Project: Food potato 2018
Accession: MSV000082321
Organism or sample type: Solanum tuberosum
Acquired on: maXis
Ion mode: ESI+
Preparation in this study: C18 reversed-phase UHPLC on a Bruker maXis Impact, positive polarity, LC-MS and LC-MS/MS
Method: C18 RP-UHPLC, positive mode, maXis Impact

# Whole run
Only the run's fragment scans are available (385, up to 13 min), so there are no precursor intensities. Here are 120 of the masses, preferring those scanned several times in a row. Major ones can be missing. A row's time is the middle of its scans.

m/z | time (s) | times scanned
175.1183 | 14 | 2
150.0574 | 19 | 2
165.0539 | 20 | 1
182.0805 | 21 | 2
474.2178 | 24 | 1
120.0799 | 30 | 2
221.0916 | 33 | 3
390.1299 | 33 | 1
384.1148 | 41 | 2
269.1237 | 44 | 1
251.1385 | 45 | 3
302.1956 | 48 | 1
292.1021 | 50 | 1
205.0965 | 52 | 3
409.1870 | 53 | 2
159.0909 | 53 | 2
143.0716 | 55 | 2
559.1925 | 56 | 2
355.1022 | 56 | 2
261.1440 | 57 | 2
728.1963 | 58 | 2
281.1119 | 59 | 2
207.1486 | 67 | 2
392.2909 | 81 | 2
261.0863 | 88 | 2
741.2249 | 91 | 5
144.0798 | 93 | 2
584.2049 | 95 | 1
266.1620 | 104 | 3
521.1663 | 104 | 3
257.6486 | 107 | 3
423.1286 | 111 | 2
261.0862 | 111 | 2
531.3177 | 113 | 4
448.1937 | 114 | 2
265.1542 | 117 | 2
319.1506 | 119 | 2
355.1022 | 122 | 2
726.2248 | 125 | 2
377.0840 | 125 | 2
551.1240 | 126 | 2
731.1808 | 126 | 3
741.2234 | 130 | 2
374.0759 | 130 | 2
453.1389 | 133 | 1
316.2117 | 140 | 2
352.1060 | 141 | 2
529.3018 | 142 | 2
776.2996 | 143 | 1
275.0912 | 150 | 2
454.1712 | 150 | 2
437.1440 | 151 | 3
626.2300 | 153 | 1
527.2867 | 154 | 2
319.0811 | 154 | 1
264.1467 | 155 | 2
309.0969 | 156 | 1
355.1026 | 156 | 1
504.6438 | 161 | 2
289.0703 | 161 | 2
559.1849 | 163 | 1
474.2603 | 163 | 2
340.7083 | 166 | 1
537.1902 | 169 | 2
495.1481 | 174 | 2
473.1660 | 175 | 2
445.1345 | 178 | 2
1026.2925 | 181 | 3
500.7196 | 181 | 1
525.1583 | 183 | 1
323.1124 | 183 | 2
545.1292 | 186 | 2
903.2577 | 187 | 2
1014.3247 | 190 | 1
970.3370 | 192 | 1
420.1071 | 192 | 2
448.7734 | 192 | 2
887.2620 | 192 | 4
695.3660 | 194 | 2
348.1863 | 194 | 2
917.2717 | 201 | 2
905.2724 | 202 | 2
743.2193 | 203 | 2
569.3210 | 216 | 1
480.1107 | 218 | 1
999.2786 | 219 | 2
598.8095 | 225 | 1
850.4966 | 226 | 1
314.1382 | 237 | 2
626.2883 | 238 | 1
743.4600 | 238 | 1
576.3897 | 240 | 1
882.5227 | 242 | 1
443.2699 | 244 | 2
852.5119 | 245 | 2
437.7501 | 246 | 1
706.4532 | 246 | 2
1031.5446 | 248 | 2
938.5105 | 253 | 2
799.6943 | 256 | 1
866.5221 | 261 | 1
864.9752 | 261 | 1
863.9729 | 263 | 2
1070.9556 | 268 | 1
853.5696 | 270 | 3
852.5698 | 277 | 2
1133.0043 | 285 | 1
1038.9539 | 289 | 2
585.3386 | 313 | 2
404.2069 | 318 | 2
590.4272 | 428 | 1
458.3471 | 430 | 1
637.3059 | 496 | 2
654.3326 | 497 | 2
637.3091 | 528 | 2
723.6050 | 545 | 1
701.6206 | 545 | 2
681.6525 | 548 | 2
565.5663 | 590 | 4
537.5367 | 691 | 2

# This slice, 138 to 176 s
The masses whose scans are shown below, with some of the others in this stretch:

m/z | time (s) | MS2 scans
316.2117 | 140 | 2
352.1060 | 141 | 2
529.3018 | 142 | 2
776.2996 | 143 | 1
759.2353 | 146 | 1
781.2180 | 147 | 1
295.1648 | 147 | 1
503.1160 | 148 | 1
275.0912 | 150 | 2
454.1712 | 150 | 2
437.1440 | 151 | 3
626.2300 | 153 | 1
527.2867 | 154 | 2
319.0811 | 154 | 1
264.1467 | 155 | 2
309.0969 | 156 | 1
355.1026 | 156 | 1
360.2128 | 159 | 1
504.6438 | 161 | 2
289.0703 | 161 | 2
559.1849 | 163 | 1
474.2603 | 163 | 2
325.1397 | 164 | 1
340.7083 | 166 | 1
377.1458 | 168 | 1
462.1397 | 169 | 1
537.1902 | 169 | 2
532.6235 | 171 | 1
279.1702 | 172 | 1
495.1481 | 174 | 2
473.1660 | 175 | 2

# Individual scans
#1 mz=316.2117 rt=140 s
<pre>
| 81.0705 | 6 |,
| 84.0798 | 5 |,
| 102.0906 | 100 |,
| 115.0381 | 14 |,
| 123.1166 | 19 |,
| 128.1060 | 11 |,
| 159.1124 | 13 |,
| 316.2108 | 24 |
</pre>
Ion C16H30NO5+, likely [M+H]+ of C16H29NO5; structure open. Likely class: Fatty Acyls.
Candidates for C16H29NO5 [M+H]+, with the chance of each:
- 0.11 COC(=O)CCC(=O)OCCN1C(C)(C)CC(O)CC1(C)C
- 0.03 CC1(C)CC(OC(=O)CCCC(=O)O)CC(C)(C)N1CCO (in silico)
- 0.03 COC(=O)CCC(=O)OC1CC(C)(C)N(CCO)C(C)(C)C1 (in silico)
- 0.83 none of these
Peaks:
- 316.2108: C16H30NO5+ (precursor)
- 128.1060: C7H14NO+
- 123.1166: C9H15+
- 115.0381: C5H7O3+
- 102.0906: C5H12NO+
- 84.0798: C5H10N+
- 81.0705: C6H9+

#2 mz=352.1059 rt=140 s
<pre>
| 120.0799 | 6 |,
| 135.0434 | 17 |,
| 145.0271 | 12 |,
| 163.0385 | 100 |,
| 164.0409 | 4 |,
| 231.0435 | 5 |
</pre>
Low-mass fragments fit 120.0799 C8H10N+.

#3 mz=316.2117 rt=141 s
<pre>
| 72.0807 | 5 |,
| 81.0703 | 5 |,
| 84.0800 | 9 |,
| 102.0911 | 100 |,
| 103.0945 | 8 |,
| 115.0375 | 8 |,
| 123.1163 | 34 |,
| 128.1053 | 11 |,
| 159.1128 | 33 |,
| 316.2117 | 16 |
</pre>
Ion C16H30NO5+, likely [M+H]+ of C16H29NO5; structure open. A better scan would help confirm this.
Candidates for C16H29NO5 [M+H]+, with the chance of each:
- 0.09 COC(=O)CCC(=O)OCCN1C(C)(C)CC(O)CC1(C)C
- 0.03 CC1(C)CC(OC(=O)CCCC(=O)O)CC(C)(C)N1CCO (in silico)
- 0.88 none of these
Peaks:
- 316.2117: C16H30NO5+ (precursor)
- 128.1053: C7H14NO+
- 123.1163: C9H15+
- 115.0375: C5H7O3+
- 102.0911: C5H12NO+
- 84.0800: C5H10N+
- 81.0703: C6H9+
- 72.0807: C4H10N+

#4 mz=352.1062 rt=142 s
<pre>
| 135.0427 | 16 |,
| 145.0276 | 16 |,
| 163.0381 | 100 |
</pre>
No confident match or formula.

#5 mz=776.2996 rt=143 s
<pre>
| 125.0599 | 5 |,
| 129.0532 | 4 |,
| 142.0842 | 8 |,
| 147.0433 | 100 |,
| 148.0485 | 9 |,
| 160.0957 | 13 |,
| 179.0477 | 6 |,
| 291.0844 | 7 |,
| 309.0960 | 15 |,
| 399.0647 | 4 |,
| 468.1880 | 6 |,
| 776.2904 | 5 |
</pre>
Ion C34H50NO19+, likely [M+H]+ of C34H49NO19; structure open. Likely class: Cinnamic acids and derivatives.
Peaks:
- 776.2904: C34H50NO19+ (precursor)
- 468.1880: C15H34NO15+
- 309.0960: C15H17O7+
- 291.0844: C15H15O6+
- 179.0477: C13H7O+
- 160.0957: C7H14NO3+
- 147.0433: C9H7O2+
- 142.0842: C7H12NO2+
- 129.0532: C6H9O3+
- 125.0599: C7H9O2+

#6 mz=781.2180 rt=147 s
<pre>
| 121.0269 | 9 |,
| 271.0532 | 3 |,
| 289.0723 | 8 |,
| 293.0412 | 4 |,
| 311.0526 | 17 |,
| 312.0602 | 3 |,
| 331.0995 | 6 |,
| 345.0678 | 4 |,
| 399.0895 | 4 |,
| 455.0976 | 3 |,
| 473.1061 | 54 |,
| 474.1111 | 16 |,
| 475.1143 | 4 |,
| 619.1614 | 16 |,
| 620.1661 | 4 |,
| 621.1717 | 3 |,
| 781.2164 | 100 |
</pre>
Ion C33H42NaO20+, likely [M+Na]+ of C33H42O20; structure open. Another ion of the same compound would help confirm this.
Peaks:
- 781.2164: C33H42NaO20+ (precursor)
- 621.1717: C27H34NaO15+
- 121.0269: C7H5O2+

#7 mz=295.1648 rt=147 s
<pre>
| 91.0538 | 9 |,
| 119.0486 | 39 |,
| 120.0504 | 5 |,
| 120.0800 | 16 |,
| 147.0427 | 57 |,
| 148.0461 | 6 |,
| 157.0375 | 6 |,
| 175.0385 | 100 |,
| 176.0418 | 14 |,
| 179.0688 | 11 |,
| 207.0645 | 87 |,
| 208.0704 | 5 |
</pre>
The ion is C15H23N2O4+.
Peaks:
- 207.0645: C11H11O4+ (C4H12N2 lost)
- 179.0688: C10H11O3+
- 157.0375: C9H5N2O+
- 147.0427: C9H7O2+
- 120.0800: C8H10N+
- 119.0486: C8H7O+
- 91.0538: C7H7+

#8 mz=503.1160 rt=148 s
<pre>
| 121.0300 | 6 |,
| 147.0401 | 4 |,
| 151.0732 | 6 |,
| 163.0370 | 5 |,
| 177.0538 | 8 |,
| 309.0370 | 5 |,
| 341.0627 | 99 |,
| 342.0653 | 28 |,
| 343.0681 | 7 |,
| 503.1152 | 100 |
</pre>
Ranked ion formulas (unconfirmed): C16H27N2O14S+ 0.22. Neutral losses: C6H10O5 to 341.0627.

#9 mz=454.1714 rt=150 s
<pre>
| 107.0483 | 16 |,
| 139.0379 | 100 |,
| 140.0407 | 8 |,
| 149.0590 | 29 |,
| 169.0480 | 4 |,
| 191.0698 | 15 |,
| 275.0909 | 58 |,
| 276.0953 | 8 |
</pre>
[M+NH4]+ of C21H24O10; probably OCC1OC(Oc2cc(O)c3c(c2)OC(c2ccc(O)cc2)C(O)C3)C(O)C(O)C1O or a near isomer. Likely class: Flavonoids.
Candidates for C21H24O10 [M+NH4]+, with the chance of each:
- 0.25 OCC1OC(Oc2cc(O)c3c(c2)OC(c2ccc(O)cc2)C(O)C3)C(O)C(O)C1O
- 0.04 O=C(Cc1ccc(O)cc1)Cc1c(O)cc(O)cc1OC1OC(CO)C(O)C(O)C1O
- 0.71 none of these
Peaks:
- 275.0909: C15H15O5+
- 191.0698: C11H11O3+
- 169.0480: C8H9O4+
- 149.0590: C9H9O2+
- 139.0379: C7H7O3+
- 107.0483: C7H7O+

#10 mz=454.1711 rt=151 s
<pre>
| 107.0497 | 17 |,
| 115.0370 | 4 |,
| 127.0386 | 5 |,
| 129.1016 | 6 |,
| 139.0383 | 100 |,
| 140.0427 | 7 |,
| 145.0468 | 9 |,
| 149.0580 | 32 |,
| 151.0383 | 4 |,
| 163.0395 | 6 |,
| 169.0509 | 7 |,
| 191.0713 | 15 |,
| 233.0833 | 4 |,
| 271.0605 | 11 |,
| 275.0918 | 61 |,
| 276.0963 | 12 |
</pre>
[M+NH4]+ of C21H24O10; probably OCC1OC(Oc2cc(O)c3c(c2)OC(c2ccc(O)cc2)C(O)C3)C(O)C(O)C1O or a near isomer. Likely class: Flavonoids.
Candidates for C21H24O10 [M+NH4]+, with the chance of each:
- 0.24 OCC1OC(Oc2cc(O)c3c(c2)OC(c2ccc(O)cc2)C(O)C3)C(O)C(O)C1O
- 0.04 O=C(Cc1ccc(O)cc1)Cc1c(O)cc(O)cc1OC1OC(CO)C(O)C(O)C1O
- 0.72 none of these
Peaks:
- 275.0918: C15H15O5+
- 163.0395: C9H7O3+
- 151.0383: C8H7O3+
- 149.0580: C9H9O2+
- 139.0383: C7H7O3+
- 127.0386: C6H7O3+
- 115.0370: C5H7O3+
- 107.0497: C7H7O+

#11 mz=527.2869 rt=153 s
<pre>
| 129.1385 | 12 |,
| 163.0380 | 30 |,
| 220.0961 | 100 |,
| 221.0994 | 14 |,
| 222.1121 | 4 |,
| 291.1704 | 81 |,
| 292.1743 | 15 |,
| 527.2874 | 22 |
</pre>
[M+H]+ of C28H38N4O6; best candidate, uncertain: O=C(C=Cc1ccc(O)c(O)c1)NCCCNCCCCNCCCNC(=O)C=Cc1ccc(O)c(O)c1. Likely class: Cinnamic acids and derivatives.
Candidates for C28H38N4O6 [M+H]+, with the chance of each:
- 0.64 O=C(C=Cc1ccc(O)c(O)c1)NCCCNCCCCNCCCNC(=O)C=Cc1ccc(O)c(O)c1
- 0.04 NCCCNCCCCN(CCCNC(=O)C=Cc1ccc(O)c(O)c1)C(=O)C=Cc1ccc(O)c(O)c1
- 0.04 NCCCN(CCCCN(CCCN)C(=O)C=Cc1ccc(O)c(O)c1)C(=O)C=Cc1ccc(O)c(O)c1
- 0.28 none of these
Peaks:
- 527.2874: C28H39N4O6+ (precursor)
- 222.1121: C12H16NO3+
- 220.0961: C12H14NO3+
- 163.0380: C9H7O3+
- 129.1385: C7H17N2+

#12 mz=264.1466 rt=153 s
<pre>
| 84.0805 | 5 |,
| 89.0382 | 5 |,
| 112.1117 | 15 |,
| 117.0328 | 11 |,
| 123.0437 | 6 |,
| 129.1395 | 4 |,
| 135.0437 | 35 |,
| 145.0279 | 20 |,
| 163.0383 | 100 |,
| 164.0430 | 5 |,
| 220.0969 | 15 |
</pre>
Low-mass fragments fit 112.1117 C7H14N+, 84.0805 C5H10N+.

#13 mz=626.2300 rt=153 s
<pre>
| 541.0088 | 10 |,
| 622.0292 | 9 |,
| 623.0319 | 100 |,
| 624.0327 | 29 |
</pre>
Best ion formula, uncertain: C25H40NO17+. Much of the strong signal is not assigned to this ion.

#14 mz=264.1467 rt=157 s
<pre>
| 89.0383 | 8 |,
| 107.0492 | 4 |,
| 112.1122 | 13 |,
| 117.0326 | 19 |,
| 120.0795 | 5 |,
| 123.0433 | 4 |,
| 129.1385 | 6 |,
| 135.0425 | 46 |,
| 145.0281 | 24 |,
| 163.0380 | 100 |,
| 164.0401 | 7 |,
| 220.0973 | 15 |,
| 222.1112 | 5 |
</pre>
Low-mass fragments fit 129.1385 C7H17N2+, 112.1122 C7H14N+, 89.0383 C7H5+.

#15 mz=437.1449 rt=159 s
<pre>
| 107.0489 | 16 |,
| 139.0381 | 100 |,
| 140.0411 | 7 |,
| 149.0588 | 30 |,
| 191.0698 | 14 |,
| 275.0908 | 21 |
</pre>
Appears at about the same time as scan 9, and together they fit one molecule, C21H24O10, as [M+NH4]+ there and [M+H]+ here. [M+H]+ of C21H24O10; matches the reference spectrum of c1(OC2OC(CO)C(O)C(O)C2O)cc(O)c2c(c1)OC(c1ccc(O)cc1)C(O)C2. Stereochemistry is not determined. Class: Phenylpropanoids and polyketides / Flavonoids.
Peaks:
- 275.0908: C15H15O5+
- 191.0698: C11H11O3+
- 149.0588: C9H9O2+
- 139.0381: C7H7O3+
- 107.0489: C7H7O+

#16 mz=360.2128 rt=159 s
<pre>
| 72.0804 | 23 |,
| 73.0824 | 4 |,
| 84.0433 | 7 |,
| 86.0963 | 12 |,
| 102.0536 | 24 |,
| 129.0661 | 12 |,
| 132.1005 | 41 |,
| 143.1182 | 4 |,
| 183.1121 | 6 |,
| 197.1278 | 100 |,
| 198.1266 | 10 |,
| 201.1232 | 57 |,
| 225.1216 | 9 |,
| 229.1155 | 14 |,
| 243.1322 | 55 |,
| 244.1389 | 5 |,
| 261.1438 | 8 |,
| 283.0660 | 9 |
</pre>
Ion C16H30N3O6+, likely [M+H]+ of C16H29N3O6; structure open.
Candidates for C16H29N3O6 [M+H]+, with the chance of each:
- 0.11 Val-Glu-Leu, CC(C)CC(NC(=O)C(CCC(=O)O)NC(=O)C(N)C(C)C)C(=O)O
- 0.06 Glu-Leu-Val, CC(C)CC(NC(=O)C(N)CCC(=O)O)C(=O)NC(C(=O)O)C(C)C
- 0.06 Val-Glu-Ile, CCC(C)C(NC(=O)C(CCC(=O)O)NC(=O)C(N)C(C)C)C(=O)O
- 0.04 Glu-Val-Leu, CC(C)CC(NC(=O)C(NC(=O)C(N)CCC(=O)O)C(C)C)C(=O)O
- 0.03 Glu-Ile-Val, CCC(C)C(NC(=O)C(N)CCC(=O)O)C(=O)NC(C(=O)O)C(C)C
- 0.70 none of these
Peaks:
- 261.1438: C11H21N2O5+ (C5H9NO lost)
- 243.1322: C11H19N2O4+
- 229.1155: C10H17N2O4+
- 225.1216: C11H17N2O3+
- 201.1232: C9H17N2O3+
- 198.1266: C14H16N+
- 197.1278: C10H17N2O2+
- 183.1121: C9H15N2O2+
- 143.1182: C7H15N2O+
- 132.1005: C6H14NO2+
- 129.0661: C5H9N2O2+
- 102.0536: C4H8NO2+
- 86.0963: C5H12N+
- 84.0433: C4H6NO+
- 72.0804: C4H10N+

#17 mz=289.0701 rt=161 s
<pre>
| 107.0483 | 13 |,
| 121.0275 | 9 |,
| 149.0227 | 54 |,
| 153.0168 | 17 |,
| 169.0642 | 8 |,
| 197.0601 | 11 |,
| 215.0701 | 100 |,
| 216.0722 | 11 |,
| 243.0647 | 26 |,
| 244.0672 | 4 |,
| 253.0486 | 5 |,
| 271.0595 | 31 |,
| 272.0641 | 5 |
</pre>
[M+H]+ of C15H12O6; probably Dihydrokaempferol, O=C1c2c(O)cc(O)cc2OC(c2ccc(O)cc2)C1O or a near isomer.
Peaks:
- 271.0595: C15H11O5+ (H2O lost)
- 253.0486: C15H9O4+ (2 H2O lost)
- 243.0647: C14H11O4+ (CH2O2 lost)
- 215.0701: C13H11O3+ (C2H2O3 lost)
- 197.0601: C13H9O2+ (C2H4O4 lost)
- 169.0642: C12H9O+
- 153.0168: C7H5O4+
- 149.0227: C8H5O3+
- 121.0275: C7H5O2+
- 107.0483: C7H7O+

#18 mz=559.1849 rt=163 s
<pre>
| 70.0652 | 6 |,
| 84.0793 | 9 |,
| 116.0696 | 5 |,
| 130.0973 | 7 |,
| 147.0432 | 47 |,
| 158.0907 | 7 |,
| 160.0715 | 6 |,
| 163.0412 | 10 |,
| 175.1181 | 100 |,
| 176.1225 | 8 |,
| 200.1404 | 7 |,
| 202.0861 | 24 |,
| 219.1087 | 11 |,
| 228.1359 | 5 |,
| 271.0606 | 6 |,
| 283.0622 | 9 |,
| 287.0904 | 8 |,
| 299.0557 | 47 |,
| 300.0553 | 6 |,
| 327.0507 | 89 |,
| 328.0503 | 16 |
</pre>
Low-mass fragments fit 116.0696 C5H10NO2+, 84.0793 C5H10N+, 70.0652 C4H8N+.

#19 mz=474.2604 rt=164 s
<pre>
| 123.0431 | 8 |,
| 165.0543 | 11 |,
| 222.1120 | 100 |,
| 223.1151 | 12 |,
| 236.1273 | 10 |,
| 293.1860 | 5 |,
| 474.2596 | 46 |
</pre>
Likely Di-dihydrocaffeoyl spermidine, O=C(CCc1ccc(O)c(O)c1)NCCCCNCCCNC(=O)CCc1ccc(O)c(O)c1 (C25H35N3O6, [M+H]+). Likely class: Phenols.
Candidates for C25H35N3O6 [M+H]+, with the chance of each:
- 0.80 Di-dihydrocaffeoyl spermidine, O=C(CCc1ccc(O)c(O)c1)NCCCCNCCCNC(=O)CCc1ccc(O)c(O)c1
- 0.06 NCCCCN(CCCNC(=O)CCc1ccc(O)c(O)c1)C(=O)CCc1ccc(O)c(O)c1
- 0.03 NCCCNCCCCN(C(=O)CCc1ccc(O)c(O)c1)C(=O)CCc1ccc(O)c(O)c1
- 0.03 NCCCN(CCCCNC(=O)CCc1ccc(O)c(O)c1)C(=O)CCc1ccc(O)c(O)c1
- 0.08 none of these
Peaks:
- 474.2596: C25H36N3O6+ (precursor)
- 236.1273: C13H18NO3+ (*CCCCNC(=O)CCc1ccc(O)c(O)c1)
- 222.1120: C12H16NO3+ (*CCCNC(=O)CCc1ccc(O)c(O)c1)
- 165.0543: C9H9O3+ (*C(=O)CCc1ccc(O)c(O)c1)
- 123.0431: C7H7O2+ (*Cc1ccc(O)c(O)c1)

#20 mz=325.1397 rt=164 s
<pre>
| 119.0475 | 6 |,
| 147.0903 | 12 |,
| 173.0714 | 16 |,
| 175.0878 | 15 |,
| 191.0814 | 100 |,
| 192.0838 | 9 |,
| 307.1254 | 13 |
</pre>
Likely Quinoxalinedione + 2Methyl +, Cc1cc2[nH]c(=O)c(=O)n(CC(O)C(O)C(O)CO)c2cc1C (C15H20N2O6, [M+H]+). Likely class: Diazanaphthalenes.
Candidates for C15H20N2O6 [M+H]+, with the chance of each:
- 0.79 Quinoxalinedione + 2Methyl +, Cc1cc2[nH]c(=O)c(=O)n(CC(O)C(O)C(O)CO)c2cc1C
- 0.05 Cc1cc2[nH]c(=O)c(=O)[nH]c2c(CC(O)C(O)C(O)CO)c1C
- 0.16 none of these
Peaks:
- 307.1254: C15H19N2O5+ (H2O lost)
- 191.0814: C10H11N2O2+ (*n1c(=O)c(=O)[nH]c2cc(C)c(C)cc21)
- 173.0714: C10H9N2O+
- 147.0903: C9H11N2+
- 119.0475: C8H7O+

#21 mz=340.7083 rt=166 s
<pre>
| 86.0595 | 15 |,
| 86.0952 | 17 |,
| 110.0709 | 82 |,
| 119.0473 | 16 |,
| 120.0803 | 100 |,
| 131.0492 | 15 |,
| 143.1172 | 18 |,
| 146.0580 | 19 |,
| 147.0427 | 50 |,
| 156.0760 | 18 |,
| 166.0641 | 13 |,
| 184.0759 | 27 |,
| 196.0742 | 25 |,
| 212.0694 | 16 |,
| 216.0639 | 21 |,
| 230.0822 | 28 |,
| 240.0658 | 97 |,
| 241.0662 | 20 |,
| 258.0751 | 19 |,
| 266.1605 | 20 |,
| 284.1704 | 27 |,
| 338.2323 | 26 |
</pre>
Low-mass fragments fit 120.0803 C8H10N+, 86.0952 C5H12N+, 86.0595 C4H8NO+. Possible markers: 120.0803 (phenylalanine immonium).

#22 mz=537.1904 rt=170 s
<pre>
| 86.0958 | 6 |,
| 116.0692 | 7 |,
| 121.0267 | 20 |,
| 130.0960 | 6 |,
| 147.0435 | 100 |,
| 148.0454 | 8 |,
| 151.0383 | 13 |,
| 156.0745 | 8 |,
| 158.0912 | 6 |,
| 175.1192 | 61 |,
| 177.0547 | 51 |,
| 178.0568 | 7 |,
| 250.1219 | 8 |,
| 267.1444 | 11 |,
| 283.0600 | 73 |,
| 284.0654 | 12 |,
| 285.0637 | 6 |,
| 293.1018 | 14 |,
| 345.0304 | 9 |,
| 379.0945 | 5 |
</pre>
Low-mass fragments fit 116.0692 C5H10NO2+, 86.0958 C5H12N+.

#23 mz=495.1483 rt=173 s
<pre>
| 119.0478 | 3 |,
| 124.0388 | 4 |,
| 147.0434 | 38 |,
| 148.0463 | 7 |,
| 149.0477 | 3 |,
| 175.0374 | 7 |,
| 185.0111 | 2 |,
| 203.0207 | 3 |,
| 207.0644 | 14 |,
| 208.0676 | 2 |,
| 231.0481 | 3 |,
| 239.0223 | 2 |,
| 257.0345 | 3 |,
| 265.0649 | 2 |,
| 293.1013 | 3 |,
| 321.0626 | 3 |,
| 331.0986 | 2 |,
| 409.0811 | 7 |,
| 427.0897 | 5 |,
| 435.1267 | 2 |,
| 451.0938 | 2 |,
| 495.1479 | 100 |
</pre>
Ion C21H28NaO12+, likely [M+Na]+ of C21H28O12; structure open. Another ion of the same compound would help confirm this.
Peaks:
- 495.1479: C21H28NaO12+ (precursor)
- 293.1013: C15H17O6+
- 207.0644: C11H11O4+
- 175.0374: C10H7O3+
- 147.0434: C9H7O2+
- 119.0478: C8H7O+

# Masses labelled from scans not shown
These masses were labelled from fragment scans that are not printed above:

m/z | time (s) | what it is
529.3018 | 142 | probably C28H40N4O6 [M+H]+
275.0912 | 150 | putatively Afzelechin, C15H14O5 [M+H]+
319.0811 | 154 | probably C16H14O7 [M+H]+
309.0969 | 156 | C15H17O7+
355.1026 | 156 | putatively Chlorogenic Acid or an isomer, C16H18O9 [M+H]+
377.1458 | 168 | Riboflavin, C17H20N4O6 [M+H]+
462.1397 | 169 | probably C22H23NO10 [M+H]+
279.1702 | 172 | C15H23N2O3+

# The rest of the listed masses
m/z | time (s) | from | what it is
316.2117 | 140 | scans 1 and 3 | probably C16H29NO5 [M+H]+
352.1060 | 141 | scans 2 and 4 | unknown
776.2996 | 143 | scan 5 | probably C34H49NO19 [M+H]+
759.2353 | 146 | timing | probably [M+H]+ of the molecule that gives 781.2180 (C33H42O20)
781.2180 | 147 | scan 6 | probably C33H42O20 [M+Na]+
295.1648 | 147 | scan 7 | C15H23N2O4+
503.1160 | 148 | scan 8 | unknown
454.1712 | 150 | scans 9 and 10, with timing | probably [M+NH4]+ of the molecule that gives 437.1440 (C21H24O10)
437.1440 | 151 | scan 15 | putatively OCC1OC(Oc2cc(O)c3c(c2)OC(c2ccc(O)cc2)C(O)C3)C(O)C(O)C1O or an isomer, C21H24O10 [M+H]+
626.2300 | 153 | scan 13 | tentatively C25H40NO17+ (the spectrum may be mixed)
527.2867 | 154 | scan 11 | tentatively O=C(C=Cc1ccc(O)c(O)c1)NCCCNCCCCNCCCNC(=O)C=Cc1ccc(O)c(O)c1, C28H38N4O6 [M+H]+
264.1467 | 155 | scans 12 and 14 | unknown
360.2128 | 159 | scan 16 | probably C16H29N3O6 [M+H]+
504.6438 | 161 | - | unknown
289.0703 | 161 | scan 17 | likely Dihydrokaempferol or an isomer, C15H12O6 [M+H]+
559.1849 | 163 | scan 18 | unknown
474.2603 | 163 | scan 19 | likely Di-dihydrocaffeoyl spermidine, C25H35N3O6 [M+H]+
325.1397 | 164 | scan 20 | likely Quinoxalinedione + 2Methyl +, C15H20N2O6 [M+H]+
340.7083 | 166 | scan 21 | unknown
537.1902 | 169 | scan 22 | unknown
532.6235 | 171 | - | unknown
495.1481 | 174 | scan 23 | probably C21H28O12 [M+Na]+
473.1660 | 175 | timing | probably [M+H]+ of the molecule that gives 495.1481 (C21H28O12)

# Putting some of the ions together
- At 147 s, 2 masses probably come from one molecule, C33H42O20: 781.2180 [M+Na]+ and 759.2353 [M+H]+.
- At 151 s, 2 masses probably come from one molecule, putatively OCC1OC(Oc2cc(O)c3c(c2)OC(c2ccc(O)cc2)C(O)C3)C(O)C(O)C1O or an isomer (C21H24O10): 437.1440 [M+H]+ and 454.1712 [M+NH4]+.
- At 174 s, 2 masses probably come from one molecule, C21H28O12: 495.1481 [M+Na]+ and 473.1660 [M+H]+.